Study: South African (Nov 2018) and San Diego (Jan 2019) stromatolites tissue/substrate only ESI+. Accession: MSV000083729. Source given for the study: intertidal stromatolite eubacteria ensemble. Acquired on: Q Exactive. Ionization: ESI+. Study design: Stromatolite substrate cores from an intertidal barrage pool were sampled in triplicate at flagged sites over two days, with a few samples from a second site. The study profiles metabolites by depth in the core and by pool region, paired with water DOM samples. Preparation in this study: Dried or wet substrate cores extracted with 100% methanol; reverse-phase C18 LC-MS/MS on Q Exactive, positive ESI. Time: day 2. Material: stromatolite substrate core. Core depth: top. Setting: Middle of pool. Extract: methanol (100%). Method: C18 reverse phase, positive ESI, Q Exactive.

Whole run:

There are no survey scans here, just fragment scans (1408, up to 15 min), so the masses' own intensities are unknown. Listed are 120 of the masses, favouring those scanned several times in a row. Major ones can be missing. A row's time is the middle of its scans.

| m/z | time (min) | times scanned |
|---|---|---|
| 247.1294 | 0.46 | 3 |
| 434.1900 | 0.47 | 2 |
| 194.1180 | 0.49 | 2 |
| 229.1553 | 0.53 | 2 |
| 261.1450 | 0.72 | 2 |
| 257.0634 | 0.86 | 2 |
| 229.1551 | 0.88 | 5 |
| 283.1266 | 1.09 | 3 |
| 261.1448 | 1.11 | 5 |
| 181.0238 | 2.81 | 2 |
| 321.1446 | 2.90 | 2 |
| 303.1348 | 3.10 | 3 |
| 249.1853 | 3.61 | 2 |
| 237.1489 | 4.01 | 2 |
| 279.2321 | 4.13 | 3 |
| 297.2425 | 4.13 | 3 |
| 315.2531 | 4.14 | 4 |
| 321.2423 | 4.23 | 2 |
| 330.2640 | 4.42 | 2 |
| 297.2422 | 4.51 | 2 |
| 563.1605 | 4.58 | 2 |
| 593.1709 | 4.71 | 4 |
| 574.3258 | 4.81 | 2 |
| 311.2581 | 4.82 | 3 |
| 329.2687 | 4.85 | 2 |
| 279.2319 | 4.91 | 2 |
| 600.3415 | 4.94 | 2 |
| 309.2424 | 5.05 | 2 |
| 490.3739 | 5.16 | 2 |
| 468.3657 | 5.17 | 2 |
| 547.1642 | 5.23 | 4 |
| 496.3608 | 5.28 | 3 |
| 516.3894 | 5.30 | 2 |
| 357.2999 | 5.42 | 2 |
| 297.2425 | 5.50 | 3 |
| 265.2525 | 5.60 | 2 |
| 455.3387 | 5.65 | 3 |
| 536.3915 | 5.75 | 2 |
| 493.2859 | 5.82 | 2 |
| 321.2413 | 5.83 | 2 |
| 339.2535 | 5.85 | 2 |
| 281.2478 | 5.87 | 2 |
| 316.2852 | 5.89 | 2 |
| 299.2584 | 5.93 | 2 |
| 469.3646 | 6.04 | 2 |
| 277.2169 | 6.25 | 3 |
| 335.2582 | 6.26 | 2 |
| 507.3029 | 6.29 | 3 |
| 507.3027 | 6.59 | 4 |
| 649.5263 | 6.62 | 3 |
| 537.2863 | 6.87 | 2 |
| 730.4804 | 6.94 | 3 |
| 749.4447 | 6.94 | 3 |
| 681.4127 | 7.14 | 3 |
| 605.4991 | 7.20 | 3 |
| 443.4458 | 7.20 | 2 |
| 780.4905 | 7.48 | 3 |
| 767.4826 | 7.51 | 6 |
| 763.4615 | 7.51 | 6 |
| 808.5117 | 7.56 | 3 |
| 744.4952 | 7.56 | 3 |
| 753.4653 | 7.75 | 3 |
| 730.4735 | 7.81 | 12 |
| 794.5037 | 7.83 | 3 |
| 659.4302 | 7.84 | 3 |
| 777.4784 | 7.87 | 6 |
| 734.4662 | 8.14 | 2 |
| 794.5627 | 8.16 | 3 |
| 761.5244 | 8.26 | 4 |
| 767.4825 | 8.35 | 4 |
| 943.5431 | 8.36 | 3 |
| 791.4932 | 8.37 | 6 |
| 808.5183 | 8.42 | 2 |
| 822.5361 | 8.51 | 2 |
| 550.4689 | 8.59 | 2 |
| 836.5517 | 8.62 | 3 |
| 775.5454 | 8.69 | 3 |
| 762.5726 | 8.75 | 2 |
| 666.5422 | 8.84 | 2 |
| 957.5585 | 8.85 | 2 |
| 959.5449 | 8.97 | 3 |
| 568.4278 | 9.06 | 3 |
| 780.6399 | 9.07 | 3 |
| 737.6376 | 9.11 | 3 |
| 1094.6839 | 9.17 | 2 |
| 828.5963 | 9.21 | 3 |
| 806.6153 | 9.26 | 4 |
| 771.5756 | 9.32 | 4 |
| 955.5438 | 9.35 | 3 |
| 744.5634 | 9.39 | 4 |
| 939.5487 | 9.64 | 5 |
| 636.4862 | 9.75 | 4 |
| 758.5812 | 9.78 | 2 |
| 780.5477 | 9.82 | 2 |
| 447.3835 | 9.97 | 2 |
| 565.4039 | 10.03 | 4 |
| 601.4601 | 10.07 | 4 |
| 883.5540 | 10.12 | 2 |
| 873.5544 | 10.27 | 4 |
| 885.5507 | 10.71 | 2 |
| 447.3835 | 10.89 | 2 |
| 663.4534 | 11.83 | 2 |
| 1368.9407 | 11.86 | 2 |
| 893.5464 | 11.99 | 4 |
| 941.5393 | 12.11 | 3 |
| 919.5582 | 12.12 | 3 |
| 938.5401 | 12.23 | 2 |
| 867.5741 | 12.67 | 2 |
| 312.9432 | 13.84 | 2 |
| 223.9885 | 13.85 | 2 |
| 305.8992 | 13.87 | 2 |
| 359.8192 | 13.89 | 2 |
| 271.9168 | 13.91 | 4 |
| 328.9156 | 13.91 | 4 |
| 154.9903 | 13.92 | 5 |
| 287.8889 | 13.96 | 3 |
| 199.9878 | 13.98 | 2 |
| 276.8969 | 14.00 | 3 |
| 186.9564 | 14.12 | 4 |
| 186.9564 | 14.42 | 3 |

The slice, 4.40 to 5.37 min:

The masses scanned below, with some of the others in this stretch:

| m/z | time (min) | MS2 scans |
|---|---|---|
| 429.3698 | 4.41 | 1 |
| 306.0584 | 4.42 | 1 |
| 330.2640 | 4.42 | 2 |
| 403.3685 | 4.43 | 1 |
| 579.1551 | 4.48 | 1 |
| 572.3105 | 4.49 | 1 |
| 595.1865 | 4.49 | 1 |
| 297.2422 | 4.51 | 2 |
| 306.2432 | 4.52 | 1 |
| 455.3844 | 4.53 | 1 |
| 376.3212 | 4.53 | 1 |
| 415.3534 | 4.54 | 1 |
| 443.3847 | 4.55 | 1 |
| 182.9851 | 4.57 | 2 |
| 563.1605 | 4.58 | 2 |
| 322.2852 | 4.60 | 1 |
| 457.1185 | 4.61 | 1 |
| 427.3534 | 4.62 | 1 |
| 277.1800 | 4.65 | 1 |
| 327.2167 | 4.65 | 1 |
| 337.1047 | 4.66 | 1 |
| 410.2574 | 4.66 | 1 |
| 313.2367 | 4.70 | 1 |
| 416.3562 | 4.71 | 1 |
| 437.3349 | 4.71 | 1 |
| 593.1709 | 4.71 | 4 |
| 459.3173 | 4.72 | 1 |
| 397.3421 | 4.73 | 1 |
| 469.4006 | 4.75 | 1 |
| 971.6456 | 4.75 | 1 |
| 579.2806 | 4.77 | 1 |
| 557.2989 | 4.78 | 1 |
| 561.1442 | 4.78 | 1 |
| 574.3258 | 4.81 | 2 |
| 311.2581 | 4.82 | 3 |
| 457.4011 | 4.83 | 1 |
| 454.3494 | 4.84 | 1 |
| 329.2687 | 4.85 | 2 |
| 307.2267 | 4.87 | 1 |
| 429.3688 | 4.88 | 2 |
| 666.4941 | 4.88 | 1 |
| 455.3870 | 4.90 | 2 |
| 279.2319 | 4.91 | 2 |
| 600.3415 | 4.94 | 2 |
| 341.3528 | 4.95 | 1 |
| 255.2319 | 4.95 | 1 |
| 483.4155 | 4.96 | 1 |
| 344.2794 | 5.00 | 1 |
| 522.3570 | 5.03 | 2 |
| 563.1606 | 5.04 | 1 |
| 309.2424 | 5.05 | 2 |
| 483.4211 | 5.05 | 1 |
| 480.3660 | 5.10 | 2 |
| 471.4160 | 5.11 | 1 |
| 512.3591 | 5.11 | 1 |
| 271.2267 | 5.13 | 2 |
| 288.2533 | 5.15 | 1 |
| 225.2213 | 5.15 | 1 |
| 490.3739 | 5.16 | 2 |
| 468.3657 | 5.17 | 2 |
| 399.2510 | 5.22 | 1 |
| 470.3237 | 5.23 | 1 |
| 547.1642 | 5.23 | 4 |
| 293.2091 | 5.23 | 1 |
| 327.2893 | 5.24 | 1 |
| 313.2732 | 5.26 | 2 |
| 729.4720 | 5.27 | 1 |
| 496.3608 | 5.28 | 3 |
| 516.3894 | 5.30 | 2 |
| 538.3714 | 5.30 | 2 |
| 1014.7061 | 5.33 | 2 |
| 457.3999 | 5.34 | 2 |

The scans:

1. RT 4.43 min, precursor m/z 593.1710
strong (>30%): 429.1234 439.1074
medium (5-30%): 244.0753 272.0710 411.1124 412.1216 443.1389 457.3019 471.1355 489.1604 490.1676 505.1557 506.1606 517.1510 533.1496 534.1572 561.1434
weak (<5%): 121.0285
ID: Mass differences fit CH4O to 561.1434, C2H4O2 to 533.1496.

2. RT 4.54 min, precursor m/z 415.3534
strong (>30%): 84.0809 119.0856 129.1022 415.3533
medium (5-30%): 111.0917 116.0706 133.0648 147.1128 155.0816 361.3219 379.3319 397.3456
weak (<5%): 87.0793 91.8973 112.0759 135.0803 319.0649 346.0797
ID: Ion C23H47N2O4+, likely [M+H]+ of C23H46N2O4; structure open. Class: Carboxylic acids and derivatives.
Peak formulas, by exact mass: m/z 84.0809 C5H10N+; m/z 111.0917 C6H11N2+; m/z 116.0706 C5H10NO2+; m/z 119.0856 C9H11+; m/z 129.1022 C6H13N2O+; m/z 133.0648 C9H9O+; m/z 135.0803 C9H11O+; m/z 147.1128 C6H15N2O2+; m/z 155.0816 C7H11N2O2+; m/z 361.3219 C23H41N2O+; m/z 379.3319 C23H43N2O2+; m/z 415.3533 C23H47N2O4+ (precursor)

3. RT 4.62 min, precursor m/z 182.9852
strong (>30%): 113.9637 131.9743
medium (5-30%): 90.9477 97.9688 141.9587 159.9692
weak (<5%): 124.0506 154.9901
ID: Likely inorganic or metal-containing ion.

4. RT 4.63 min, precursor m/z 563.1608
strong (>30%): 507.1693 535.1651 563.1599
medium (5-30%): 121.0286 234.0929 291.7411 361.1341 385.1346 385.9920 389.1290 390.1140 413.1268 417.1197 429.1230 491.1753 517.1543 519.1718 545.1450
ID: Ion formula probably C36H23N2O5+.
Peak formulas, by exact mass: m/z 121.0286 C7H5O2+; m/z 361.1341 C25H17N2O+; m/z 385.1346 C27H17N2O+; m/z 389.1290 C26H17N2O2+; m/z 390.1140 C26H16NO3+; m/z 413.1268 C28H17N2O2+; m/z 429.1230 C28H17N2O3+; m/z 491.1753 C34H23N2O2+; m/z 507.1693 C34H23N2O3+; m/z 517.1543 C35H21N2O3+; m/z 519.1718 C35H23N2O3+; m/z 535.1651 C35H23N2O4+; m/z 563.1599 C36H23N2O5+ (precursor)

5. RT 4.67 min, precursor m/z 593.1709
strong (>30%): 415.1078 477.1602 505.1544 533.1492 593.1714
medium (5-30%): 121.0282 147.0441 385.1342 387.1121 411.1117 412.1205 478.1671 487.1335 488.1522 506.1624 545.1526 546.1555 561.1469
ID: Tentative formulas, best first: C24H33O17+ 0.90. If C24H33O17+: peaks explained: 561.1469 C23H29O16+, 545.1526 C23H29O15+, 533.1492 C22H29O15+, 505.1544 C21H29O14+, 477.1602 C20H29O13+, 415.1078 C14H23O14+, 411.1117 C15H23O13+, 387.1121 C13H23O13+, 385.1342 C14H25O12+, 147.0441 C9H7O2+, 121.0282 C7H5O2+. Mass differences fit C2H4O2 to 533.1492.

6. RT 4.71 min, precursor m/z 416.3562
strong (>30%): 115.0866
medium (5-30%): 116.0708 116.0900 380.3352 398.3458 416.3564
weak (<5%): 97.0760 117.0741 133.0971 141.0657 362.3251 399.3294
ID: Ion C23H47N2O4+, likely [M+H]+ of C23H46N2O4; structure open. What was isolated is the M+1 isotope of that ion.

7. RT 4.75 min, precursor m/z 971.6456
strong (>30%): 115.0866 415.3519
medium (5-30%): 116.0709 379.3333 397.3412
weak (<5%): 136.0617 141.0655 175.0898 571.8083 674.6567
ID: Fragments with one fitting formula: 116.0709 C5H10NO2+, 115.0866 C5H11N2O+.

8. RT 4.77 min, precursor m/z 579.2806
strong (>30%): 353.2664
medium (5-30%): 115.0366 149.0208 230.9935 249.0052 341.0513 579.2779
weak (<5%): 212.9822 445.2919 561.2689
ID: Likely the lipid SQMG 16:0 (C25H48O11S, [M+Na]+).
Peak formulas, by exact mass: m/z 115.0366 C3H8NaO3+; m/z 249.0052 C6H10NaO7S+; m/z 341.0513 C9H18NaO10S+; m/z 353.2664 C19H38NaO4+; m/z 579.2779 C25H48NaO11S+ (precursor)

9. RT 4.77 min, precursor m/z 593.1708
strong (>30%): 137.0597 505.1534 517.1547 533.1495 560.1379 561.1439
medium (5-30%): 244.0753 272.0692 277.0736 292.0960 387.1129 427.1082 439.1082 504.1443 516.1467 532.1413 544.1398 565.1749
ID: Ion formula probably C37H25N2O6+.
Peak formulas, by exact mass: m/z 137.0597 C8H9O2+; m/z 244.0753 C17H10NO+; m/z 272.0692 C15H12O5+•; m/z 277.0736 C17H11NO3+•; m/z 292.0960 C18H14NO3+; m/z 387.1129 C26H15N2O2+; m/z 427.1082 C28H15N2O3+; m/z 439.1082 C29H15N2O3+; m/z 504.1443 C31H22NO6+; m/z 505.1534 C34H21N2O3+; m/z 517.1547 C35H21N2O3+; m/z 532.1413 C35H20N2O4+•; m/z 533.1495 C35H21N2O4+; m/z 544.1398 C36H20N2O4+•; m/z 560.1379 C36H20N2O5+•; m/z 561.1439 C36H21N2O5+; m/z 565.1749 C36H25N2O5+

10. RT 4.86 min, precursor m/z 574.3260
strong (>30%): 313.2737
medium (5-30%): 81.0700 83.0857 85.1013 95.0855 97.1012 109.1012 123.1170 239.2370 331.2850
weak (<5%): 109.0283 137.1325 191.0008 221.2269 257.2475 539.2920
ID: Appears at about the same time as scan 8, and together they fit one molecule, C25H48O11S, as [M+Na]+ there and [M+NH4]+ here. Tentatively the lipid SQMG 16:0 (C25H48O11S, [M+NH4]+).
Peak formulas, by exact mass: m/z 81.0700 C6H9+; m/z 83.0857 C6H11+; m/z 85.1013 C6H13+; m/z 95.0855 C7H11+; m/z 97.1012 C7H13+; m/z 109.1012 C8H13+; m/z 123.1170 C9H15+; m/z 137.1325 C10H17+; m/z 239.2370 C16H31O+; m/z 257.2475 C16H33O2+; m/z 313.2737 C19H37O3+; m/z 331.2850 C19H39O4+

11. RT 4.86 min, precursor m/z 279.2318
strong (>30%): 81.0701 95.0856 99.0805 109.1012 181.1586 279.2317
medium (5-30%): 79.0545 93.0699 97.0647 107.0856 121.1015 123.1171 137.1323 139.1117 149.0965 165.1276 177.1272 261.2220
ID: Likely the lipid FA 18:3 (C18H30O2, [M+H]+).
Peak formulas, by exact mass: m/z 79.0545 C6H7+; m/z 81.0701 C6H9+; m/z 93.0699 C7H9+; m/z 95.0856 C7H11+; m/z 97.0647 C6H9O+; m/z 99.0805 C6H11O+; m/z 107.0856 C8H11+; m/z 109.1012 C8H13+; m/z 121.1015 C9H13+; m/z 123.1171 C9H15+; m/z 137.1323 C10H17+; m/z 139.1117 C9H15O+; m/z 149.0965 C10H13O+; m/z 165.1276 C11H17O+; m/z 177.1272 C12H17O+; m/z 181.1586 C12H21O+; m/z 261.2220 C18H29O+; m/z 279.2317 C18H31O2+ (precursor)

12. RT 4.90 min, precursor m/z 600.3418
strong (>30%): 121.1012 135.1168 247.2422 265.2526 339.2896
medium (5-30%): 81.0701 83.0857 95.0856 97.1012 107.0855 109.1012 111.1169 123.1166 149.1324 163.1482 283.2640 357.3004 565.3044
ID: Tentatively the lipid SQMG 18:1 (C27H50O11S, [M+NH4]+).
Peak formulas, by exact mass: m/z 81.0701 C6H9+; m/z 83.0857 C6H11+; m/z 95.0856 C7H11+; m/z 97.1012 C7H13+; m/z 107.0855 C8H11+; m/z 109.1012 C8H13+; m/z 111.1169 C8H15+; m/z 121.1012 C9H13+; m/z 123.1166 C9H15+; m/z 135.1168 C10H15+; m/z 149.1324 C11H17+; m/z 163.1482 C12H19+; m/z 247.2422 C18H31+; m/z 265.2526 C18H33O+; m/z 283.2640 C18H35O2+; m/z 339.2896 C21H39O3+; m/z 357.3004 C21H41O4+; m/z 565.3044 C27H49O10S+

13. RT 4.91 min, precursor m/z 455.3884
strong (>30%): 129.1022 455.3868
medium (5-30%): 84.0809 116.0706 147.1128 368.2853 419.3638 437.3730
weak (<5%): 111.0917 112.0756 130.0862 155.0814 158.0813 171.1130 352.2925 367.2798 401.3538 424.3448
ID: Fragments with one fitting formula: 147.1128 C6H15N2O2+, 129.1022 C6H13N2O+, 116.0706 C5H10NO2+, 84.0809 C5H10N+. Commonly read as 84.0809 (lysine or pipecolate immonium), though other structures fit.

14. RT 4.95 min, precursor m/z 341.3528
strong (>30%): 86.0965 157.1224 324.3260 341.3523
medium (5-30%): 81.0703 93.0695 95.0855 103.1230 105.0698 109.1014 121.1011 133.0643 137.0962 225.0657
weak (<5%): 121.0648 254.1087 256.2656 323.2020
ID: Ion C21H45N2O+, likely [M+H]+ of C21H44N2O; structure open.
Ranked candidates for C21H44N2O [M+H]+: 17% N-(5-aminopentyl)hexadecanamide, CCCCCCCCCCCCCCCC(=O)NCCCCCN (in silico); 83% something else
Peak formulas, by exact mass: m/z 81.0703 C6H9+; m/z 86.0965 C5H12N+; m/z 93.0695 C7H9+; m/z 95.0855 C7H11+; m/z 103.1230 C5H15N2+; m/z 105.0698 C8H9+; m/z 109.1014 C8H13+; m/z 121.1011 C9H13+; m/z 137.0962 C9H13O+; m/z 324.3260 C21H42NO+; m/z 341.3523 C21H45N2O+ (precursor)

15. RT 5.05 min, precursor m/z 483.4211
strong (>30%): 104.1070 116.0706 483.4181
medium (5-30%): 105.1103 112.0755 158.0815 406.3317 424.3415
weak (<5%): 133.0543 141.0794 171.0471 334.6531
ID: Fragments with one fitting formula: 158.0815 C7H12NO3+, 116.0706 C5H10NO2+, 104.1070 C5H14NO+. Commonly read as 104.1070 (choline), though other structures fit.

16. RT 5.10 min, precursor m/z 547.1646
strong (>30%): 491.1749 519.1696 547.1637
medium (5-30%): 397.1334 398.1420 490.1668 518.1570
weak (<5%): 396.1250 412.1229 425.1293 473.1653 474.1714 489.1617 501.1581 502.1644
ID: Tentative formulas, best first: C21H32NaO15+ 0.31. Mass differences fit CO to 519.1696.

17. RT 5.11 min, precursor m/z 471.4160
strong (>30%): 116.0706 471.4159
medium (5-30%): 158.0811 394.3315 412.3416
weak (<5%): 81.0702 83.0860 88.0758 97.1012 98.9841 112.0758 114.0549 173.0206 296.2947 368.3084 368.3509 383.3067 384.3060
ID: Tentative formulas, best first: C27H55N2O4+ 0.45. Mass differences fit C3H9N to 412.3416. Fragments with one fitting formula: 158.0811 C7H12NO3+, 116.0706 C5H10NO2+, 112.0758 C6H10NO+, 88.0758 C4H10NO+.

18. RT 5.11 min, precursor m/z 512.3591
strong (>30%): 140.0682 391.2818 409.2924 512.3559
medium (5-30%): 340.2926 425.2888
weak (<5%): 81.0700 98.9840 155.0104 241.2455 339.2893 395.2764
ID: Ion formula probably C26H51NNaO7+. This ion alone may not settle the call.
Peak formulas, by exact mass: m/z 140.0682 C5H11NNaO2+; m/z 391.2818 C22H40NaO4+; m/z 409.2924 C22H42NaO5+; m/z 512.3559 C26H51NNaO7+ (precursor)

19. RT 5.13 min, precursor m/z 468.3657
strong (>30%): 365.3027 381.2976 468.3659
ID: Ion formula probably C25H51NNaO5+. A better scan would help confirm this.
Peak formulas, by exact mass: m/z 365.3027 C21H42NaO3+; m/z 381.2976 C21H42NaO4+; m/z 468.3659 C25H51NNaO5+ (precursor)

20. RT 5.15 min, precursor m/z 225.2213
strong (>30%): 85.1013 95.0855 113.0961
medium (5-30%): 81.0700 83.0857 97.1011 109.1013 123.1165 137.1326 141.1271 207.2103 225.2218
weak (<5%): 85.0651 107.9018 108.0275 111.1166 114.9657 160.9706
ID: Composition C15H29O+; not identified further.
Peak formulas, by exact mass: m/z 81.0700 C6H9+; m/z 83.0857 C6H11+; m/z 85.1013 C6H13+; m/z 95.0855 C7H11+; m/z 97.1011 C7H13+; m/z 109.1013 C8H13+; m/z 113.0961 C7H13O+; m/z 123.1165 C9H15+; m/z 137.1326 C10H17+; m/z 141.1271 C9H17O+; m/z 207.2103 C15H27+; m/z 225.2218 C15H29O+ (precursor)

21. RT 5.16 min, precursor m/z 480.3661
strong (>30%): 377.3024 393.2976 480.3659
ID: Ion formula probably C26H51NNaO5+. A better scan would help confirm this.
Peak formulas, by exact mass: m/z 377.3024 C22H42NaO3+; m/z 393.2976 C22H42NaO4+; m/z 480.3659 C26H51NNaO5+ (precursor)

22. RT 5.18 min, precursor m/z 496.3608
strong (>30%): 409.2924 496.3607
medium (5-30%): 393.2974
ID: Ion formula probably C26H51NNaO6+. A better scan would help confirm this.
Peak formulas, by exact mass: m/z 393.2974 C22H42NaO4+; m/z 409.2924 C22H42NaO5+; m/z 496.3607 C26H51NNaO6+ (precursor)

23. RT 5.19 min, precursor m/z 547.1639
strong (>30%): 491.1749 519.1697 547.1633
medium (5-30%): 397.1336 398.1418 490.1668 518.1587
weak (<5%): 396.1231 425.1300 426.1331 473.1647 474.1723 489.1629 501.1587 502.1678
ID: Tentative formulas, best first: C21H32NaO15+ 0.14. Mass differences fit CO to 519.1697.

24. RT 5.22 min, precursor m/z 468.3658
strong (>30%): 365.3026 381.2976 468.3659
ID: Ion formula probably C25H51NNaO5+. A better scan would help confirm this.
Peak formulas, by exact mass: m/z 365.3026 C21H42NaO3+; m/z 381.2976 C21H42NaO4+; m/z 468.3659 C25H51NNaO5+ (precursor)

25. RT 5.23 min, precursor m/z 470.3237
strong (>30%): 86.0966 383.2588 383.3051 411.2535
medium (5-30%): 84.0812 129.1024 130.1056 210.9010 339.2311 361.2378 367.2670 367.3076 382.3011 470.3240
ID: Ion formula probably C22H49NO7P+. This ion alone may not settle the call.
Peak formulas, by exact mass: m/z 84.0812 C5H10N+; m/z 86.0966 C5H12N+; m/z 339.2311 C16H36O5P+; m/z 383.2588 C21H38NO3P+•; m/z 470.3240 C22H49NO7P+ (precursor)

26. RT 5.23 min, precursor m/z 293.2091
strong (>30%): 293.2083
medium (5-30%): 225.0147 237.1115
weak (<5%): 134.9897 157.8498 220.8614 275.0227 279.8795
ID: Composition C16H30NaO3+; not identified further. This ion alone may not settle the call.

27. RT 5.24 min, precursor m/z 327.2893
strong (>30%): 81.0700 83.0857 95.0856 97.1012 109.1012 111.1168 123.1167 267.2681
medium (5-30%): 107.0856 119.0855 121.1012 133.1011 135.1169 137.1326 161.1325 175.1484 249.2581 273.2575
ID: Composition C20H39O3+; not identified further.
Peak formulas, by exact mass: m/z 81.0700 C6H9+; m/z 83.0857 C6H11+; m/z 95.0856 C7H11+; m/z 97.1012 C7H13+; m/z 107.0856 C8H11+; m/z 109.1012 C8H13+; m/z 111.1168 C8H15+; m/z 119.0855 C9H11+; m/z 121.1012 C9H13+; m/z 123.1167 C9H15+; m/z 133.1011 C10H13+; m/z 135.1169 C10H15+; m/z 137.1326 C10H17+; m/z 161.1325 C12H17+; m/z 175.1484 C13H19+; m/z 249.2581 C18H33+; m/z 267.2681 C18H35O+; m/z 273.2575 C20H33+

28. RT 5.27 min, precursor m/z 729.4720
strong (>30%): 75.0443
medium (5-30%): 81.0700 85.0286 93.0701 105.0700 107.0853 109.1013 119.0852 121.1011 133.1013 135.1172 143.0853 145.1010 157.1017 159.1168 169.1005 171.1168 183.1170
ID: Ion formula probably C46H65O7+.
Peak formulas, by exact mass: m/z 75.0443 C3H7O2+; m/z 81.0700 C6H9+; m/z 85.0286 C4H5O2+; m/z 93.0701 C7H9+; m/z 105.0700 C8H9+; m/z 107.0853 C8H11+; m/z 109.1013 C8H13+; m/z 119.0852 C9H11+; m/z 121.1011 C9H13+; m/z 133.1013 C10H13+; m/z 135.1172 C10H15+; m/z 143.0853 C11H11+; m/z 145.1010 C11H13+; m/z 157.1017 C12H13+; m/z 159.1168 C12H15+; m/z 169.1005 C13H13+; m/z 171.1168 C13H15+; m/z 183.1170 C14H15+

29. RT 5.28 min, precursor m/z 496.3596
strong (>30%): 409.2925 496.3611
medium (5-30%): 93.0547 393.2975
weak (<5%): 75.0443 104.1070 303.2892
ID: Ion formula probably C26H51NNaO6+. A better scan would help confirm this.
Peak formulas, by exact mass: m/z 93.0547 C3H9O3+; m/z 104.1070 C5H14NO+; m/z 393.2975 C22H42NaO4+; m/z 409.2925 C22H42NaO5+; m/z 496.3611 C26H51NNaO6+ (precursor)

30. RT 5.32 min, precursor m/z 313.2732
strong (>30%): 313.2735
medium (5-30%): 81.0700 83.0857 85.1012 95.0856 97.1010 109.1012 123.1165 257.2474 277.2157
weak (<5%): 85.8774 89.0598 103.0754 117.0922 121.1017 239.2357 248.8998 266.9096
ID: Likely the lipid MG 16:0 (C19H38O4, [M+H-H2O]+).
Peak formulas, by exact mass: m/z 81.0700 C6H9+; m/z 83.0857 C6H11+; m/z 85.1012 C6H13+; m/z 95.0856 C7H11+; m/z 97.1010 C7H13+; m/z 103.0754 C5H11O2+; m/z 109.1012 C8H13+; m/z 121.1017 C9H13+; m/z 123.1165 C9H15+; m/z 257.2474 C16H33O2+; m/z 313.2735 C19H37O3+ (precursor)

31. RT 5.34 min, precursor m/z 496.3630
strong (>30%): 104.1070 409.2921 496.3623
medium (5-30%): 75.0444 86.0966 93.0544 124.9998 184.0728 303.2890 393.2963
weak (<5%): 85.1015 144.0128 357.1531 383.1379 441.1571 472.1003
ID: Ion formula probably C26H51NNaO6+. A better scan would help confirm this.
Peak formulas, by exact mass: m/z 75.0444 C3H7O2+; m/z 85.1015 C6H13+; m/z 86.0966 C5H12N+; m/z 93.0544 C3H9O3+; m/z 104.1070 C5H14NO+; m/z 303.2890 C18H39O3+; m/z 393.2963 C22H42NaO4+; m/z 409.2921 C22H42NaO5+; m/z 496.3623 C26H51NNaO6+ (precursor)

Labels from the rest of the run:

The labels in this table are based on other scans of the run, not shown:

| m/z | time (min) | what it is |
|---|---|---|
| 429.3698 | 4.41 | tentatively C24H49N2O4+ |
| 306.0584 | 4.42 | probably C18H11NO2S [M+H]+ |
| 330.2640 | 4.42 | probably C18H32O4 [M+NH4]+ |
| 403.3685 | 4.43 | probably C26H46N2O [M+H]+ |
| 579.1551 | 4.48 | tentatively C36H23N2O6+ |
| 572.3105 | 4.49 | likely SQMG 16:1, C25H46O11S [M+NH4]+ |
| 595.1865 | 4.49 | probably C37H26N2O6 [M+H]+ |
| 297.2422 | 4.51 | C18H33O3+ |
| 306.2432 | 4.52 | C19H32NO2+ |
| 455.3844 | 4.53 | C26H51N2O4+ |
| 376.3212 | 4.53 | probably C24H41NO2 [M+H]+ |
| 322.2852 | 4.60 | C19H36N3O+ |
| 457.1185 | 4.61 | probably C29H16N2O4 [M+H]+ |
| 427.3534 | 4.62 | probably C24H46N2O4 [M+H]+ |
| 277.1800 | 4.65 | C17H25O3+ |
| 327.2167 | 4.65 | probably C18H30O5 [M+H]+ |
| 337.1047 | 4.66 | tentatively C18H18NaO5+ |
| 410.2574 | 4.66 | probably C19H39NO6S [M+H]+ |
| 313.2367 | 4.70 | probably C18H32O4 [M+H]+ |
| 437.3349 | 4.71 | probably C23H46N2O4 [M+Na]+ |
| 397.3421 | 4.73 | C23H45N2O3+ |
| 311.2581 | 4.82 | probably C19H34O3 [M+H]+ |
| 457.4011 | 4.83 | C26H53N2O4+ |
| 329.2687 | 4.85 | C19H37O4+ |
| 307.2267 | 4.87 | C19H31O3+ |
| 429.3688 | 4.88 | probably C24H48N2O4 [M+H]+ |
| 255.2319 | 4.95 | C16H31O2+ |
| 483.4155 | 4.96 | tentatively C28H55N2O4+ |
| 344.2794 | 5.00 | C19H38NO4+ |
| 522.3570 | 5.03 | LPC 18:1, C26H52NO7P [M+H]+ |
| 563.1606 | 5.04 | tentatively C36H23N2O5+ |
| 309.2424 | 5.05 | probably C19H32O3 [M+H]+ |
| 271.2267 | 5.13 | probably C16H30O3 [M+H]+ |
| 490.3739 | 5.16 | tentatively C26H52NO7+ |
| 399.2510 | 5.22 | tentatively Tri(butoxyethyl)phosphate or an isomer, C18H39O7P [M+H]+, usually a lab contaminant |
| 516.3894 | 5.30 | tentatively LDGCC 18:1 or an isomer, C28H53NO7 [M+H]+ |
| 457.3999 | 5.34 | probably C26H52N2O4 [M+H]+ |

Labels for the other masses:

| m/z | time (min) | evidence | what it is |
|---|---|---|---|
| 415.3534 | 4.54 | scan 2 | probably C23H46N2O4 [M+H]+ |
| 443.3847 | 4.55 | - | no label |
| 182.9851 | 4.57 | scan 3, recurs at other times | probably an inorganic or metal-containing ion (perhaps background, or a peak's tail) |
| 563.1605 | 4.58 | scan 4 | tentatively C36H23N2O5+ |
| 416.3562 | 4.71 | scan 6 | perhaps an isotope peak of C23H47N2O4+ |
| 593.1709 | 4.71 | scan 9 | tentatively C37H25N2O6+ |
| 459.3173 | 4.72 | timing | probably [M+2Na-H]+ of the molecule that gives 437.3349 (C23H46N2O4) |
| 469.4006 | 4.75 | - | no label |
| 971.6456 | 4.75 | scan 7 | no label |
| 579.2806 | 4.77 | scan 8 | likely SQMG 16:0, C25H48O11S [M+Na]+ |
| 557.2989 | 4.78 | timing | probably [M+H]+ of the molecule that gives 579.2806 (likely SQMG 16:0) |
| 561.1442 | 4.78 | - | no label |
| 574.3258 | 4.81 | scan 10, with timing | probably [M+NH4]+ of the molecule that gives 579.2806 (likely SQMG 16:0) |
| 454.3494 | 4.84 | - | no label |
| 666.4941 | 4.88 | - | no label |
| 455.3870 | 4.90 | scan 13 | no label |
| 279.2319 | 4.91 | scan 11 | likely FA 18:3, C18H30O2 [M+H]+ |
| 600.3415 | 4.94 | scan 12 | tentatively SQMG 18:1, C27H50O11S [M+NH4]+ |
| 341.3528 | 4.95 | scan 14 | probably C21H44N2O [M+H]+ |
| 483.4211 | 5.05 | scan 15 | no label |
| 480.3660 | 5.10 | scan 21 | tentatively C26H51NNaO5+ |
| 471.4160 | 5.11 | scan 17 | no label |
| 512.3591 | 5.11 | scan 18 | tentatively C26H51NNaO7+ |
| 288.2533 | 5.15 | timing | probably [M+NH4]+ of the molecule that gives 271.2267 (C16H30O3) |
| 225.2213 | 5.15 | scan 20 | C15H29O+ |
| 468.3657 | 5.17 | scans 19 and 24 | tentatively C25H51NNaO5+ |
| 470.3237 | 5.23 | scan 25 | tentatively C22H49NO7P+ |
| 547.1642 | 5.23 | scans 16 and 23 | no label |
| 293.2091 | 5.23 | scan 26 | probably C16H30NaO3+ |
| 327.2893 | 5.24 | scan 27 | C20H39O3+ |
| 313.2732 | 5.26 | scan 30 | likely MG 16:0, C19H38O4 [M+H-H2O]+ |
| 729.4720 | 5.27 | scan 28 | tentatively C46H65O7+ |
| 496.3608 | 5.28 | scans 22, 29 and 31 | tentatively C26H51NNaO6+ |
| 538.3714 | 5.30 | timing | probably [M+Na]+ of the molecule that gives 516.3894 (tentatively LDGCC 18:1 or an isomer) |
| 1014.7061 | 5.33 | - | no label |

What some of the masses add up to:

- At 4.71 min, 2 masses probably come from one molecule, C23H46N2O4: 437.3349 [M+Na]+ and 459.3173 [M+2Na-H]+.
- At 4.77 min, 3 masses probably come from one molecule, likely SQMG 16:0 (C25H48O11S): 579.2806 [M+Na]+, 557.2989 [M+H]+ and 574.3258 [M+NH4]+.
- At 5.13 min, 2 masses probably come from one molecule, C16H30O3: 271.2267 [M+H]+ and 288.2533 [M+NH4]+.
- At 5.30 min, 2 masses probably come from one molecule, tentatively LDGCC 18:1 or an isomer (C28H53NO7): 516.3894 [M+H]+ and 538.3714 [M+Na]+.